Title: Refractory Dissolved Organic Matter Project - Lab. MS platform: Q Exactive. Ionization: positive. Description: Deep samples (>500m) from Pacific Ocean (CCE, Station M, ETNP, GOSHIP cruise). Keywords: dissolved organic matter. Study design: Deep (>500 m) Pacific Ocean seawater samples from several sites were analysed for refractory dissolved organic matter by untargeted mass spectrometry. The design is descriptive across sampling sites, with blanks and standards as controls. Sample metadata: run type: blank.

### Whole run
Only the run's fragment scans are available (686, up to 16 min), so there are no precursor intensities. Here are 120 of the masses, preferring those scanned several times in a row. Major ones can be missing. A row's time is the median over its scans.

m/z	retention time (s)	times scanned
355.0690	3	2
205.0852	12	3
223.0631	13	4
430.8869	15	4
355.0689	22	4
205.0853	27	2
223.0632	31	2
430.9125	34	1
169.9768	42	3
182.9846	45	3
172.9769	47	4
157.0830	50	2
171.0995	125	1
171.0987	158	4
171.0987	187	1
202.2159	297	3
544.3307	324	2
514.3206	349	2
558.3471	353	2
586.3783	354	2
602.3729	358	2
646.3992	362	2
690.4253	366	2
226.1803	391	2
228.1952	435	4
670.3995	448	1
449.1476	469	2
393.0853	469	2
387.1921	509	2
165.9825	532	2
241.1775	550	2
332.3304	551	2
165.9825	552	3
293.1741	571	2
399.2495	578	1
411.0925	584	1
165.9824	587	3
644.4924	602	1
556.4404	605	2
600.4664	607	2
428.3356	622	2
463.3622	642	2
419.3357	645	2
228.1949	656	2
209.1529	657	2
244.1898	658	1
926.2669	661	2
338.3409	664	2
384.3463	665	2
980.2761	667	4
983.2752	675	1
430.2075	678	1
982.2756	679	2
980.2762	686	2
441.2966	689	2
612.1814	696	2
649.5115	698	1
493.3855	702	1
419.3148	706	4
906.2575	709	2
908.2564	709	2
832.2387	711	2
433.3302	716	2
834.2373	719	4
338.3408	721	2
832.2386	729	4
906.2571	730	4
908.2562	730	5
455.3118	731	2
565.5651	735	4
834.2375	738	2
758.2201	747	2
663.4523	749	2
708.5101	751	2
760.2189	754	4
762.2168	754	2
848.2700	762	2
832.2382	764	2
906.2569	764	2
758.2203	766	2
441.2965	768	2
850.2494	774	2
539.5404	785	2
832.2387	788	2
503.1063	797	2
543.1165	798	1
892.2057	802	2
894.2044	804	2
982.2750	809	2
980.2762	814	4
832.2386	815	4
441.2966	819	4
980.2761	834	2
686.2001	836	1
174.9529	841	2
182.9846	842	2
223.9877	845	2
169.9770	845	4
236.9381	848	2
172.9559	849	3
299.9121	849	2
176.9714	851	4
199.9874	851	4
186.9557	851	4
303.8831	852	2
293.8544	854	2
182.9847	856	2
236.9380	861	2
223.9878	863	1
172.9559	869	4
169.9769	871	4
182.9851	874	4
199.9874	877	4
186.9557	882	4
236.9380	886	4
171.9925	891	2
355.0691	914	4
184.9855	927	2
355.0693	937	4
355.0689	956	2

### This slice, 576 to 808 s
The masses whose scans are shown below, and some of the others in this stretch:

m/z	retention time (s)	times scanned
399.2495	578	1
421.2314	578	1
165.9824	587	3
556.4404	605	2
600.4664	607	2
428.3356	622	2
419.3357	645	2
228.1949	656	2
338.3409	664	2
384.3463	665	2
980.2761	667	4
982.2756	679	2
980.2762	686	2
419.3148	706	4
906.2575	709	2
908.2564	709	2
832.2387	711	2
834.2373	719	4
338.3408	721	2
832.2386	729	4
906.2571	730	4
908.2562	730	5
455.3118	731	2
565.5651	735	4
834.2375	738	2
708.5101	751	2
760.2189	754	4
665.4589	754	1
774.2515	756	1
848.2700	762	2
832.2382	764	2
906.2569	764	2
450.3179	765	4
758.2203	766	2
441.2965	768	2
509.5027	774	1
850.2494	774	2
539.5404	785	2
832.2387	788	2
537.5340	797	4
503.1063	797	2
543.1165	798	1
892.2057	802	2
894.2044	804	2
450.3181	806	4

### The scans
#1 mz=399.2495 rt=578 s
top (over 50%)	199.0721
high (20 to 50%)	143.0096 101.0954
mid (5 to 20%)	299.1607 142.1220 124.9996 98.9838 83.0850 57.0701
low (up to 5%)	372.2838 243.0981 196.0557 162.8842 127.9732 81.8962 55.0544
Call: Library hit: Tri(butoxyethyl)phosphate; C18H39O7P; [M+H]+; CCCCOCCOP(=O)(OCCOCCCC)OCCOCCCC. Class: Organic acids and derivatives > Organic phosphoric acids and derivatives.
Peak assignments: 299.1607: C12H28O6P+ loss of C6H12O; 243.0981: C8H20O6P+ loss of C10H20O; 199.0721: C6H16O5P+; 143.0096: C2H8O5P+; 124.9996: C2H6O4P+; 101.0954: C6H13O+; 98.9838: H4O4P+; 83.0850: C6H11+; 57.0701: C4H9+

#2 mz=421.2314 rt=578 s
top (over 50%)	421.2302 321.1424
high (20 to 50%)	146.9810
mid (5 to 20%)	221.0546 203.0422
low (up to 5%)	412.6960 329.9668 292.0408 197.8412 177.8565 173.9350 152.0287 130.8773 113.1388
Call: Elutes with scan 1, and the two masses fit one molecule, C18H39O7P, as [M+H]+ there and [M+Na]+ here. The ion is then C18H39NaO7P+.
Peak assignments: 421.2302: precursor; 321.1424: C12H27NaO6P+ loss of C6H12O; 221.0546: C6H15NaO5P+; 146.9810: C2H5NaO4P+
Possible structures for C18H39O7P [M+Na]+ (probability): Tri(butoxyethyl)phosphate, CCCCOCCOP(=O)(OCCOCCCC)OCCOCCCC, p=0.17; something else, p=0.83

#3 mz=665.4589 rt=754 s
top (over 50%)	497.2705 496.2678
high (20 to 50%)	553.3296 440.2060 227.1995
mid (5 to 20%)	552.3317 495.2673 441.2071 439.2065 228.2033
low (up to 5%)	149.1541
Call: Best ion formula, uncertain: C42H64O4P+. The selected precursor is its M+2 isotope peak.

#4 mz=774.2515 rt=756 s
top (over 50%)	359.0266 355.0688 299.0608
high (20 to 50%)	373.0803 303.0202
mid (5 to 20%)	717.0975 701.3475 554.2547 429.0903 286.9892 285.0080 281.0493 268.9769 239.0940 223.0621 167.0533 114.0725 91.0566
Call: Likely siloxane background ion. (p = 0.95)

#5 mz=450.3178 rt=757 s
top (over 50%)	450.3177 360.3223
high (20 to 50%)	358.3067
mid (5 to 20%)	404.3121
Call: Formula candidates: C24H45NNaO5+, score 0.10. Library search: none.

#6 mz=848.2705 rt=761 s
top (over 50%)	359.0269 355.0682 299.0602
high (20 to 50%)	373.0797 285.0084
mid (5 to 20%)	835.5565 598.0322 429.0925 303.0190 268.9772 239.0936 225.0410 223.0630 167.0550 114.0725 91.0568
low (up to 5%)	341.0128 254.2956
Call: Likely siloxane background ion. (p = 0.95)

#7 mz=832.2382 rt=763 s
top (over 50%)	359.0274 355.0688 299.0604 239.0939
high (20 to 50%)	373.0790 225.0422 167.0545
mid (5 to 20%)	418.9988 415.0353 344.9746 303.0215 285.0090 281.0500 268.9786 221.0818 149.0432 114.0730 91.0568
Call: Likely siloxane background ion. (p = 0.95)

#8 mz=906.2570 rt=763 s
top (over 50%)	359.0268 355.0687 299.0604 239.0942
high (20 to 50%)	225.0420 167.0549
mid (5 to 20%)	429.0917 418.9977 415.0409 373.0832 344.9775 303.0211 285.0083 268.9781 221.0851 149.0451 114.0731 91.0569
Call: Likely siloxane background ion. (p = 0.95)

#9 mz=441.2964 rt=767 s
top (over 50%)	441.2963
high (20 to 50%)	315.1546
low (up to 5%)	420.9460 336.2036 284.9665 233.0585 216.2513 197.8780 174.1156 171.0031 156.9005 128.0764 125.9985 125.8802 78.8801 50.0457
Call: Likely formula C26H42O4 ([M+Na]+, ion C26H42NaO4+). (p = 0.79). Likely class: Benzene and substituted derivatives.
Peak assignments: 441.2963: precursor; 315.1546: C17H24NaO4+ loss of C9H18

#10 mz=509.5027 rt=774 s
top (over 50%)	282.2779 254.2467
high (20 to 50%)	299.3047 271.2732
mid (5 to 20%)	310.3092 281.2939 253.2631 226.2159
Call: [M+H]+ of C32H64N2O2; a weak lead is N-[2-(tetradecanoylamino)ethyl]hexadecanamide, CCCCCCCCCCCCCCCC(=O)NCCNC(=O)CCCCCCCCCCCCC or something close to it. (p = 0.51). Likely class: Fatty Acyls.
Peak assignments: 310.3092: C20H40NO+ loss of C12H25NO; 299.3047: C18H39N2O+; 282.2779: C18H36NO+; 281.2939: C18H37N2+; 271.2732: C16H35N2O+; 254.2467: C16H32NO+; 253.2631: C16H33N2+; 226.2159: C14H28NO+
Possible structures for C32H64N2O2 [M+H]+ (probability): N-[2-(tetradecanoylamino)ethyl]hexadecanamide, CCCCCCCCCCCCCCCC(=O)NCCNC(=O)CCCCCCCCCCCCC, p=0.44; something else, p=0.56

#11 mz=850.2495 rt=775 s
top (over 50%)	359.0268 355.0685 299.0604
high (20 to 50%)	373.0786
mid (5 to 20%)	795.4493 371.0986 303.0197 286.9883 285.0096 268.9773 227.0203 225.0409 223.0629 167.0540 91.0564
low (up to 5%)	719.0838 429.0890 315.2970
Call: Likely siloxane background ion. (p = 0.95)

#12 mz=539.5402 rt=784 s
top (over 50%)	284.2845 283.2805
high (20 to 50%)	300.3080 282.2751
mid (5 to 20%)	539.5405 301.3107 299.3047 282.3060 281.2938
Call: Best ion formula, uncertain: C34H69N2O2+. The selected precursor is its M+2 isotope peak.

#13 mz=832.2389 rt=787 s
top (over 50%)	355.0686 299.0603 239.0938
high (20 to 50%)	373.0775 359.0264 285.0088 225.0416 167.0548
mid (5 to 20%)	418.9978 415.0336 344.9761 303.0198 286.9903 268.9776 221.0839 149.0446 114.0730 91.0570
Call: Likely siloxane background ion. (p = 0.95)

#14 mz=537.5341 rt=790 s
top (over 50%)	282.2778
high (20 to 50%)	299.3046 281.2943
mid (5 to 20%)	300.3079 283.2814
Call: [M+H]+ of C34H68N2O2; a weak lead is N-[2-(hexadecanoylamino)ethyl]hexadecanamide, CCCCCCCCCCCCCCCC(=O)NCCNC(=O)CCCCCCCCCCCCCCC or something close to it. (p = 0.68). Likely class: Fatty Acyls.
Peak assignments: 299.3046: C18H39N2O+; 282.2778: C18H36NO+; 281.2943: C18H37N2+

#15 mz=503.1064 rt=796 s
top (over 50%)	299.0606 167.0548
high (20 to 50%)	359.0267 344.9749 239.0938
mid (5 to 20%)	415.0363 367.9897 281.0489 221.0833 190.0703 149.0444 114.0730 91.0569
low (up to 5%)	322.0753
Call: Likely siloxane background ion. (p = 0.95)

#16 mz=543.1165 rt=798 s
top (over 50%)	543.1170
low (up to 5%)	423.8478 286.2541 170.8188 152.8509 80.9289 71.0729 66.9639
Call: Likely inorganic or metal-containing ion. (p = 0.65)

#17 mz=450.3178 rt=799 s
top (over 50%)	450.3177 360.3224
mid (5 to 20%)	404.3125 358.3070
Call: Formula candidates: C24H45NNaO5+, score 0.11. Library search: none.

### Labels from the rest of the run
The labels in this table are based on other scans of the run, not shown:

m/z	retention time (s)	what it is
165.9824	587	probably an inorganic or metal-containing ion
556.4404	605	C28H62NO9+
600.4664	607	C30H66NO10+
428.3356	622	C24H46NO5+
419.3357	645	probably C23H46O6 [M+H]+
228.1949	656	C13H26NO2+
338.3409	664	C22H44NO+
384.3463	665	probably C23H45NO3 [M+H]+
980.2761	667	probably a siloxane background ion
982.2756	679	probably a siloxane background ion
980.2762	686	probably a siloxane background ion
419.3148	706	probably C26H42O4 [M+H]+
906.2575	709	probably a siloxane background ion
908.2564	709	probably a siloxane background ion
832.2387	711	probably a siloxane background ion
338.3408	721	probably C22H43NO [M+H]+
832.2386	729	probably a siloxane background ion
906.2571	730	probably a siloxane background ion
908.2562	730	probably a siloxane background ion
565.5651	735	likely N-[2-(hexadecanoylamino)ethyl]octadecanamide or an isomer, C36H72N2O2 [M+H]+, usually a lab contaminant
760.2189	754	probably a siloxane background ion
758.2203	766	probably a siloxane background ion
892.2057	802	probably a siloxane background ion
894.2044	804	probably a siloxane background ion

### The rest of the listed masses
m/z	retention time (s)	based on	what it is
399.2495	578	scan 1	putatively Tri(butoxyethyl)phosphate, C18H39O7P [M+H]+, usually a lab contaminant
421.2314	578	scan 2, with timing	probably [M+Na]+ of the molecule that gives 399.2495 (putatively Tri(butoxyethyl)phosphate), usually a lab contaminant
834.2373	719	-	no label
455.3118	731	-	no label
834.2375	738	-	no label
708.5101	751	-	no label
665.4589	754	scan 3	perhaps an isotope peak of C42H64O4P+
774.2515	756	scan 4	probably a siloxane background ion
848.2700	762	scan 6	probably a siloxane background ion
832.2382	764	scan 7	probably a siloxane background ion
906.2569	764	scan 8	probably a siloxane background ion
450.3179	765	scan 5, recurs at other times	no label (perhaps background, or a peak's tail)
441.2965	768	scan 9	probably C26H42O4 [M+Na]+
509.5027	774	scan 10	tentatively N-[2-(tetradecanoylamino)ethyl]hexadecanamide or an isomer, C32H64N2O2 [M+H]+, usually a lab contaminant
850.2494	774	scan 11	probably a siloxane background ion
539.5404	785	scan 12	perhaps an isotope peak of C34H69N2O2+
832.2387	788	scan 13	probably a siloxane background ion
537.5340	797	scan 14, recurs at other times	tentatively N-[2-(hexadecanoylamino)ethyl]hexadecanamide or an isomer, C34H68N2O2 [M+H]+, usually a lab contaminant (perhaps background, or a peak's tail)
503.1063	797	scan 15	probably a siloxane background ion
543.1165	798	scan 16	probably an inorganic or metal-containing ion
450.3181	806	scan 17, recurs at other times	no label (perhaps background, or a peak's tail)

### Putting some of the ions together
- At 578 s, 2 masses probably come from one molecule, putatively Tri(butoxyethyl)phosphate (C18H39O7P), usually a lab contaminant: 399.2495 [M+H]+ and 421.2314 [M+Na]+.